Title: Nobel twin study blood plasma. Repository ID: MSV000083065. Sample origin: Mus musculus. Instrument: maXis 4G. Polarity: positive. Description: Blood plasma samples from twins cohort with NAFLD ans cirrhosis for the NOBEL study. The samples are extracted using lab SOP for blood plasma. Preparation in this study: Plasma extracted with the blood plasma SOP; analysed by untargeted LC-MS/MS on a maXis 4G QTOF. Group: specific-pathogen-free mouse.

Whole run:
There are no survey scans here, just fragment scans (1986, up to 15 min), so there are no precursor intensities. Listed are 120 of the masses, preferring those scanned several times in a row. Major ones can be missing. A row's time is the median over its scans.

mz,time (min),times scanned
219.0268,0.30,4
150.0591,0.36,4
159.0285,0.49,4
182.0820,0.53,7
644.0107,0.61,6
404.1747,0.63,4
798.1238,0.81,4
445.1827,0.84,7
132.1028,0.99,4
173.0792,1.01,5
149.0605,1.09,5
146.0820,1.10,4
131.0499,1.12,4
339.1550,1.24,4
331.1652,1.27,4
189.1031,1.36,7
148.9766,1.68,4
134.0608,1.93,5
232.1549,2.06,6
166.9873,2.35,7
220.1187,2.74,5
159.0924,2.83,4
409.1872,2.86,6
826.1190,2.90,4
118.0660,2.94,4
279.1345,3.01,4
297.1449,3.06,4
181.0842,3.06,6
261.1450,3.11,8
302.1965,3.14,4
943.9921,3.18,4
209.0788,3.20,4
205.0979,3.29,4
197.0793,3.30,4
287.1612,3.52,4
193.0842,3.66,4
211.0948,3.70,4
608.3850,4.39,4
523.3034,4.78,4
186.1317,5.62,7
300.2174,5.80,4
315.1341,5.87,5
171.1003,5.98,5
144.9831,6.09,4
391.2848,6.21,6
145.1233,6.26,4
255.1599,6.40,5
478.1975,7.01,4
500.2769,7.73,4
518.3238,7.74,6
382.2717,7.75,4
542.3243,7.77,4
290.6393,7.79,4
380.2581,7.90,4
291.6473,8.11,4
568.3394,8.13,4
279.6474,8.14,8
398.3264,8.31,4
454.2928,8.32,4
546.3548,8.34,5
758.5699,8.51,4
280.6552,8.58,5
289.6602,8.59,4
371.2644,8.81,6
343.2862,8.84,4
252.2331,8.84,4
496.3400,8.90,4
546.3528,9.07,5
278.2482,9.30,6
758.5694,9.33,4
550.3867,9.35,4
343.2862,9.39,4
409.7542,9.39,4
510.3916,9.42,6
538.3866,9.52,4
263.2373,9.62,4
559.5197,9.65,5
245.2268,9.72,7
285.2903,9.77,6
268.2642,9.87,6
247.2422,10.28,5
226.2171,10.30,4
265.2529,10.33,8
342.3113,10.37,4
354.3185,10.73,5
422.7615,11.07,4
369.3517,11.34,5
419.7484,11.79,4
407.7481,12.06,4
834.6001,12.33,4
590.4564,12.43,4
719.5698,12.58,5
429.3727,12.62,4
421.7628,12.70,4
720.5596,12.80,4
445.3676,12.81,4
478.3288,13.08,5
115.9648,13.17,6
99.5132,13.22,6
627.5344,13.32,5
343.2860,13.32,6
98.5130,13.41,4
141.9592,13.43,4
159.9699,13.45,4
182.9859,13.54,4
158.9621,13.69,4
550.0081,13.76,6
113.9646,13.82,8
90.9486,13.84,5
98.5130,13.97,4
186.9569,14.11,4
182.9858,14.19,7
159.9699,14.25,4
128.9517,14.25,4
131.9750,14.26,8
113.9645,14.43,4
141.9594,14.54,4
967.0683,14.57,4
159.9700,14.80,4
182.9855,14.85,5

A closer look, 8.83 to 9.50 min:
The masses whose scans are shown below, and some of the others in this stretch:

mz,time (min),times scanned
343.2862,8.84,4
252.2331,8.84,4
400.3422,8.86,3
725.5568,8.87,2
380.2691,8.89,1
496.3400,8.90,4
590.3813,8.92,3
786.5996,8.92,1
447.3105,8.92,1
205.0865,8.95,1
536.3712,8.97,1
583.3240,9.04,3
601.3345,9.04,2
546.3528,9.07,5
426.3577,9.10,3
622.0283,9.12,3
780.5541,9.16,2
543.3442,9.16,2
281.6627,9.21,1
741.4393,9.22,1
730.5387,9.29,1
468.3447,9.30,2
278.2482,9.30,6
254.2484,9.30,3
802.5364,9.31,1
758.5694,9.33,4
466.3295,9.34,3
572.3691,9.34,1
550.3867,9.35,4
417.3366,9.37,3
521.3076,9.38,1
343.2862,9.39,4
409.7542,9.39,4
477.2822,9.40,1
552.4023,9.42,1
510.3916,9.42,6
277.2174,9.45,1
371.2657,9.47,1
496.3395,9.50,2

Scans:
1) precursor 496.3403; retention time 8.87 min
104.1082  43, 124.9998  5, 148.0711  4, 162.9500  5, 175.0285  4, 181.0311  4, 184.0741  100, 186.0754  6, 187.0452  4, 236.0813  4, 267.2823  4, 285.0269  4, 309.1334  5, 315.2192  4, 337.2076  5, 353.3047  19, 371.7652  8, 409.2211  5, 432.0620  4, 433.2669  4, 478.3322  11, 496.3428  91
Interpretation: lysophosphatidylcholine; LPC 16:0; C24H50NO7P; [M+H]+.
Peaks: 496.3428 C24H51NO7P+ precursor; 478.3322 C24H49NO6P+ loss of H2O; 184.0741 C5H15NO4P+; 124.9998 C2H6O4P+; 104.1082 C5H14NO+

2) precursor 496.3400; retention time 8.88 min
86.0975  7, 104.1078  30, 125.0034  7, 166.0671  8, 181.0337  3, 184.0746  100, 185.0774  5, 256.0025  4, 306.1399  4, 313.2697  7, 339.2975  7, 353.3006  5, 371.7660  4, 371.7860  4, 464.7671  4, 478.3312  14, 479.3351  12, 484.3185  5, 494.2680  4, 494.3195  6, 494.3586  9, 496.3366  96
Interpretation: LPC 16:0, C24H50NO7P, [M+H]+; lysophosphatidylcholine by its class-specific fragments.
Peaks: 496.3366 C24H51NO7P+ precursor; 478.3312 C24H49NO6P+ loss of H2O; 184.0746 C5H15NO4P+; 104.1078 C5H14NO+; 86.0975 C5H12N+

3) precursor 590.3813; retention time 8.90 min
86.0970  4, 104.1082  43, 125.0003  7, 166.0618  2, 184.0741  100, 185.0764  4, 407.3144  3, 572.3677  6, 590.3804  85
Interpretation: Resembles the [M+H]+ spectrum of LPC 18:2 (m/z 520.3398); the precursor differs by +C4H6O. Ion C30H57NO8P+, neutral C30H56NO8P.
Peaks: 590.3804 C30H57NO8P+ precursor; 184.0741 C5H15NO4P+; 125.0003 C2H6O4P+; 104.1082 C5H14NO+; 86.0970 C5H12N+

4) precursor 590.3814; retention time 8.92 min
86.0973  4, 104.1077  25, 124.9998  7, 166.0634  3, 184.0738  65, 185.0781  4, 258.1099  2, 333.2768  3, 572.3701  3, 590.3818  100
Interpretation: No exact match. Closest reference: LPC 18:2 ([M+H]+ 520.3398), shifted by +70.0419 (+C4H6O). Likely C30H56NO8P, observed as [M+H]+.
Peaks: 590.3818 C30H57NO8P+ precursor; 184.0738 C5H15NO4P+; 166.0634 C5H13NO3P+; 124.9998 C2H6O4P+; 104.1077 C5H14NO+; 86.0973 C5H12N+

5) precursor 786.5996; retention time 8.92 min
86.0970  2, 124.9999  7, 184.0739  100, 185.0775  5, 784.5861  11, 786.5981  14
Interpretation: PC 36:2, C44H84NO8P, [M+H]+; phosphatidylcholine by its class-specific fragments.
Peaks: 786.5981 C44H85NO8P+ precursor; 184.0739 C5H15NO4P+; 124.9999 C2H6O4P+

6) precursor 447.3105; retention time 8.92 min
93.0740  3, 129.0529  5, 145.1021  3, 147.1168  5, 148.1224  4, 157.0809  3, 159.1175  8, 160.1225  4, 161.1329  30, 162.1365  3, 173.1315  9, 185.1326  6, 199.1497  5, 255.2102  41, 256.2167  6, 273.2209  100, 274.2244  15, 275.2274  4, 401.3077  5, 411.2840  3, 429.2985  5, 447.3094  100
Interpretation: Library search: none. Formula: undetermined. Small ions: 161.1329 C12H17+, 159.1175 C12H15+.

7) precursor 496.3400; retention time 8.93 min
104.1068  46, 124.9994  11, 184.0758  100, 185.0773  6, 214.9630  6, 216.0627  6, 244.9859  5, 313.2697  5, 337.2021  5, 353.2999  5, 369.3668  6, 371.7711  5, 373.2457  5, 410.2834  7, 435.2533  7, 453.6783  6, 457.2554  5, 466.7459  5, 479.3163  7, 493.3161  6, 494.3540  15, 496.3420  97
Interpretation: Level 3: LPC 16:0 | C24H50NO7P | [M+H]+.
Peaks: 496.3420 C24H51NO7P+ precursor; 479.3163 C24H48O7P+ loss of NH3; 410.2834 C23H41NO3P+; 184.0758 C12H10NO+; 104.1068 C5H14NO+

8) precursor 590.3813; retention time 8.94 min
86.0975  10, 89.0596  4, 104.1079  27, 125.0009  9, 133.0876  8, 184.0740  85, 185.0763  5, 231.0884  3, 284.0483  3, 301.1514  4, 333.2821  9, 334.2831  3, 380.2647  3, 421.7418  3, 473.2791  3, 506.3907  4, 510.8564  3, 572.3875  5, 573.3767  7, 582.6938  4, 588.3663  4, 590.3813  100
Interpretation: C30H57NO8P+; most likely C30H56NO8P as [M+H]+. No structure assigned. Class: Glycerophospholipids.
Peaks: 590.3813 C30H57NO8P+ precursor; 333.2821 C22H37O2+; 184.0740 C5H15NO4P+; 125.0009 C2H6O4P+; 104.1079 C5H14NO+; 86.0975 C5H12N+
Chance of each structure for C30H56NO8P [M+H]+: CCCCCc1oc(CCCCCCCCCCC(=O)OCC(O)COP(=O)([O-])OCC[N+](C)(C)C)c(C)c1C (in silico): 0.13; CCCCCc1oc(CCCCCCCCCCC(=O)OC(CO)COP(=O)([O-])OCC[N+](C)(C)C)c(C)c1C (in silico): 0.07; other: 0.80

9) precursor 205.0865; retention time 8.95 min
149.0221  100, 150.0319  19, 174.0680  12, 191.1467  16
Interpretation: Tentative composition C12H13O3+.

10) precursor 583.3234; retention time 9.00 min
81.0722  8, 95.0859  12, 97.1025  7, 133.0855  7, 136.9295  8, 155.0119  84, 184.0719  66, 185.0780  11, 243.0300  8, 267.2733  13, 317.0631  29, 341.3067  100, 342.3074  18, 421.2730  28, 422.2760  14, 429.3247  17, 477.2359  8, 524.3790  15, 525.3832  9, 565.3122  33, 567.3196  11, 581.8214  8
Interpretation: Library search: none. Formula: undetermined. Losses from the precursor: C6H10O5 to 421.2730. Small ions: 97.1025 C7H13+, 95.0859 C7H11+.

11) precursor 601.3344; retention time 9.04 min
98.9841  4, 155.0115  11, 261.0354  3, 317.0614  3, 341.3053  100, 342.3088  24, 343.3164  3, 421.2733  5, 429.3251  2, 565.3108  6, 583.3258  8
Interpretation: Probably LPI 18:0, C27H53O12P, as [M+H]+.
Peaks: 583.3258 C27H52O11P+ loss of H2O; 421.2733 C21H42O6P+; 341.3053 C21H41O3+; 155.0115 C3H8O5P+

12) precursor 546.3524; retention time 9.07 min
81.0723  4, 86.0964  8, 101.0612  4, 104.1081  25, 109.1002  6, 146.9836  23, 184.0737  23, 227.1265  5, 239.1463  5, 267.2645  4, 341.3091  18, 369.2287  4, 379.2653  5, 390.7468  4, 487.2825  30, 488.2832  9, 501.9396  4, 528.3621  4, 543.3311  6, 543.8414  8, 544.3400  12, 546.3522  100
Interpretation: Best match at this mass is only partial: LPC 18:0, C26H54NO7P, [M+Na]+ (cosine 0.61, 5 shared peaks). Formula: undetermined. Losses from the precursor: C3H9N to 487.2825. Small ions: 104.1081 C5H14NO+, 86.0964 C5H12N+.

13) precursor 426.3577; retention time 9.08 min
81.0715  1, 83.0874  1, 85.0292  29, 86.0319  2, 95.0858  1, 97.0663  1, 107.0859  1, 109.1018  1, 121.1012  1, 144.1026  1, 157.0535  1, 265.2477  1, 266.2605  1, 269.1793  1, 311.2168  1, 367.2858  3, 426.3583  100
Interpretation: CAR 18:1, C25H47NO4, [M+H]+; acylcarnitine by its class-specific fragments.
Peaks: 426.3583 C25H48NO4+ precursor; 367.2858 C22H39O4+ loss of C3H9N; 121.1012 C9H13+; 85.0292 C4H5O2+

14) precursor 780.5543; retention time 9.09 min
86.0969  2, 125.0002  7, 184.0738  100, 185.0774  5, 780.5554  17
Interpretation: C44H79NO8P+; most likely C44H78NO8P as [M+H]+. No structure assigned. Class: Glycerophospholipids.
Peaks: 780.5554 C44H79NO8P+ precursor; 184.0738 C5H15NO4P+; 125.0002 C2H6O4P+

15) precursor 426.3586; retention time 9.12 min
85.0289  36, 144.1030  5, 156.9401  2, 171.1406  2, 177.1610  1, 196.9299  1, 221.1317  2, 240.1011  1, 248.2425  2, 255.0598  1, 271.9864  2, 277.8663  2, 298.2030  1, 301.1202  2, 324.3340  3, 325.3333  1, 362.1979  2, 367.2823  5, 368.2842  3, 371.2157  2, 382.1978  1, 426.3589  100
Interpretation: Ion formula C25H48NO4+; adduct and structure open. Class: Fatty Acyls.
Peaks: 426.3589 C25H48NO4+ precursor; 298.2030 C16H28NO4+; 144.1030 C7H14NO2+; 85.0289 C4H5O2+

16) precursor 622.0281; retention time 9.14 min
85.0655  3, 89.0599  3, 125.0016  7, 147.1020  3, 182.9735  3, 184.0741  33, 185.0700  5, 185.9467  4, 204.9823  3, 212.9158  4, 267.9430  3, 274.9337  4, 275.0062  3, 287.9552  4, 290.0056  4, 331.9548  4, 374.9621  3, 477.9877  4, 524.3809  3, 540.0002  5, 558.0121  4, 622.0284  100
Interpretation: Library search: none. Formula: undetermined. Small ions: 89.0599 C4H9O2+, 85.0655 C5H9O+.

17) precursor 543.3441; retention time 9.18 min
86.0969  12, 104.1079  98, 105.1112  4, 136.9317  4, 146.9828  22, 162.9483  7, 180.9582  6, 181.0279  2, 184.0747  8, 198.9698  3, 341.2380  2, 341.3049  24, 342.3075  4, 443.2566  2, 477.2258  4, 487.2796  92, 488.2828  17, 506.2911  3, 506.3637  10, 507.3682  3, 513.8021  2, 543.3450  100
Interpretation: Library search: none. Formula: undetermined. Small ions: 104.1079 C5H14NO+, 86.0969 C5H12N+.

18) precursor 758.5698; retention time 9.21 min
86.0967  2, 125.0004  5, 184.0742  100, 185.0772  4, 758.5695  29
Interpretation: PC 34:2, C42H80NO8P, [M+H]+; phosphatidylcholine by its class-specific fragments.
Peaks: 758.5695 C42H81NO8P+ precursor; 184.0742 C5H15NO4P+; 125.0004 C2H6O4P+

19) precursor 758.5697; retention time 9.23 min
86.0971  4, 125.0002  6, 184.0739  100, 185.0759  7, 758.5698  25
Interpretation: Fragments are those of a phosphatidylcholine. Mass fits PC 34:2, C42H80NO8P, as [M+H]+.
Peaks: 758.5698 C42H81NO8P+ precursor; 184.0739 C5H15NO4P+; 125.0002 C2H6O4P+

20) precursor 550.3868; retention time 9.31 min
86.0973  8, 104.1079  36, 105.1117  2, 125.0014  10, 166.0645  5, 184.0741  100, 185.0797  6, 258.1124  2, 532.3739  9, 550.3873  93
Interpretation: Fragments are those of a lysophosphatidylcholine. Mass fits LPC 20:1, C28H56NO7P, as [M+H]+. The chain is known only by its carbons and double bonds.
Peaks: 550.3873 C28H57NO7P+ precursor; 184.0741 C5H15NO4P+; 166.0645 C5H13NO3P+; 125.0014 C2H6O4P+; 104.1079 C5H14NO+; 86.0973 C5H12N+

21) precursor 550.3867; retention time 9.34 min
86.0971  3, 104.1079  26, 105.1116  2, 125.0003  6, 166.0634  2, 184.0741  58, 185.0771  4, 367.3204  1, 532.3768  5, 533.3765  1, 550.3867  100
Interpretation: Fragments are those of a lysophosphatidylcholine. Mass fits LPC 20:1, C28H56NO7P, as [M+H]+. Double-bond position and branching are not determined.
Peaks: 550.3867 C28H57NO7P+ precursor; 532.3768 C28H55NO6P+ loss of H2O; 184.0741 C5H15NO4P+; 125.0003 C2H6O4P+; 104.1079 C5H14NO+; 86.0971 C5H12N+

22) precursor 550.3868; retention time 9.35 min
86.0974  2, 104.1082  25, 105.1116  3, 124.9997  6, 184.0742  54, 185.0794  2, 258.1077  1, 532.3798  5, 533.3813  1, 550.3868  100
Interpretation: [M+H]+ of LPC 20:1, C28H56NO7P (rule-based lipid annotation). Double-bond position and branching are not determined.
Peaks: 550.3868 C28H57NO7P+ precursor; 532.3798 C28H55NO6P+ loss of H2O; 184.0742 C5H15NO4P+; 124.9997 C2H6O4P+; 104.1082 C5H14NO+

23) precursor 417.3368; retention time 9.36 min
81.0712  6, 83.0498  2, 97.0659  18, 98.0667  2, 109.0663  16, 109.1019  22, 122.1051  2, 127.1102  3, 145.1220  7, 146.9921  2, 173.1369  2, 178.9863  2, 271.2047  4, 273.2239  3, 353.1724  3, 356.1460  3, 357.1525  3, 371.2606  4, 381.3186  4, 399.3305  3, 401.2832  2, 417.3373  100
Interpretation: Ion formula C27H45O3+; adduct and structure open. Class: Steroids and steroid derivatives.
Peaks: 417.3373 C27H45O3+ precursor; 381.3186 C27H41O+ loss of 2 H2O; 273.2239 C19H29O+; 109.1019 C8H13+; 109.0663 C7H9O+; 97.0659 C6H9O+; 83.0498 C5H7O+; 81.0712 C6H9+
Chance of each structure for C27H44O3 [M+H]+: CC(CCCC(C)C1CCC2C3CCC4=CC(=O)CCC4(C)C3CCC12C)C(O)O: 0.05; 20,22-Dihydroxycholest-4-en-3-one, CC(C)CCC(O)C(C)(O)C1CCC2C3CCC4=CC(=O)CCC4(C)C3CCC21C: 0.04; 7alpha,26-dihydroxycholest-4-en-3-one, CC(CO)CCCC(C)C1CCC2C3C(O)CC4=CC(=O)CCC4(C)C3CCC12C: 0.04; CC(C(O)CCC(C)(C)O)C1CCC2C3CCC4=CC(=O)CCC4(C)C3CCC12C: 0.04; other: 0.83

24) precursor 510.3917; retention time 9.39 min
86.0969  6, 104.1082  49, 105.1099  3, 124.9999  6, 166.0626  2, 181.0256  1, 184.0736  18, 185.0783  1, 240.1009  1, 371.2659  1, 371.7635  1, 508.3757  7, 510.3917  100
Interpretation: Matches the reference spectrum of LPC O-18:0: C26H56NO6P, ion [M+H]+. The spectrum gives chain length, not branching or attachment site. Belongs to ether lysophosphatidylcholine.
Peaks: 510.3917 C26H57NO6P+ precursor; 184.0736 C5H15NO4P+; 124.9999 C2H6O4P+; 104.1082 C5H14NO+; 86.0969 C5H12N+

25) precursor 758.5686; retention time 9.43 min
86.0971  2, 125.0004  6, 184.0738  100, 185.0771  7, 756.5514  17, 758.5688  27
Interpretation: Fragments are those of a phosphatidylcholine. Mass fits PC 34:2, C42H80NO8P, as [M+H]+.
Peaks: 758.5688 C42H81NO8P+ precursor; 184.0738 C5H15NO4P+; 125.0004 C2H6O4P+

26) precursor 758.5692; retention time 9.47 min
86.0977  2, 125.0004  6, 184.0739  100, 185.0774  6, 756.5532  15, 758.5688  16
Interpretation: PC 34:2, C42H80NO8P, [M+H]+; phosphatidylcholine by its class-specific fragments.
Peaks: 758.5688 C42H81NO8P+ precursor; 184.0739 C5H15NO4P+; 125.0004 C2H6O4P+

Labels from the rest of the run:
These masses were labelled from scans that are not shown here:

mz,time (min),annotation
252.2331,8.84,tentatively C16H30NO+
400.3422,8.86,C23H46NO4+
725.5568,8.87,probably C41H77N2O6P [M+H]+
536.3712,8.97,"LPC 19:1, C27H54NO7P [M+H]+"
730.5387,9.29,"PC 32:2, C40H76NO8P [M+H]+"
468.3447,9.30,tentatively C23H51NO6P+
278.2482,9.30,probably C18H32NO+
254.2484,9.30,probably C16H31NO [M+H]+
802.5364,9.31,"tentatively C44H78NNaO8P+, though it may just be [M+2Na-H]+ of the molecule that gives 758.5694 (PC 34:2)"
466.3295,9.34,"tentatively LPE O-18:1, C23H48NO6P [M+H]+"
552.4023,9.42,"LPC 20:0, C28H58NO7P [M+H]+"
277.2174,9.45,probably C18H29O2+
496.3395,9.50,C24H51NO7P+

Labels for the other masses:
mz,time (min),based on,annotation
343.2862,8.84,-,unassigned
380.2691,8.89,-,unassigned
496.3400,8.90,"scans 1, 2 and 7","LPC 16:0, C24H50NO7P [M+H]+"
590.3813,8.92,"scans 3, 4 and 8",probably C30H56NO8P [M+H]+
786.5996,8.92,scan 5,"PC 36:2, C44H84NO8P [M+H]+"
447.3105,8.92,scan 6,unassigned
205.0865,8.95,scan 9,tentatively C12H13O3+
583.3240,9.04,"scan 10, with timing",probably [M+H-H2O]+ of the molecule that gives 601.3345 (likely LPI 18:0)
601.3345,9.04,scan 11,"likely LPI 18:0, C27H53O12P [M+H]+"
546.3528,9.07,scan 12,unassigned
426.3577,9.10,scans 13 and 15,"CAR 18:1, C25H47NO4 [M+H]+"
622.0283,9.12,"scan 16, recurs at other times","unassigned (perhaps background, or a peak's tail)"
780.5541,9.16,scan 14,probably C44H78NO8P [M+H]+
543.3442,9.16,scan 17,unassigned
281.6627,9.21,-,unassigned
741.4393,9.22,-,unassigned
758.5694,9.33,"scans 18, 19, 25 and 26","PC 34:2, C42H80NO8P [M+H]+"
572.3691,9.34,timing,probably [M+Na]+ of the molecule that gives 550.3867 (LPC 20:1)
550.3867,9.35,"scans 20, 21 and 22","LPC 20:1, C28H56NO7P [M+H]+"
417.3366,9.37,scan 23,C27H45O3+
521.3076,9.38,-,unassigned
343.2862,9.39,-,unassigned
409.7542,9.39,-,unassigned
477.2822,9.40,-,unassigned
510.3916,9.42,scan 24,"putatively LPC O-18:0, C26H56NO6P [M+H]+"
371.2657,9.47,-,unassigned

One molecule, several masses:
- At 9.04 min, 2 masses probably come from one molecule, likely LPI 18:0 (C27H53O12P): 601.3345 [M+H]+ and 583.3240 [M+H-H2O]+.
- At 9.35 min, 2 masses probably come from one molecule, LPC 20:1 (C28H56NO7P): 550.3867 [M+H]+ and 572.3691 [M+Na]+.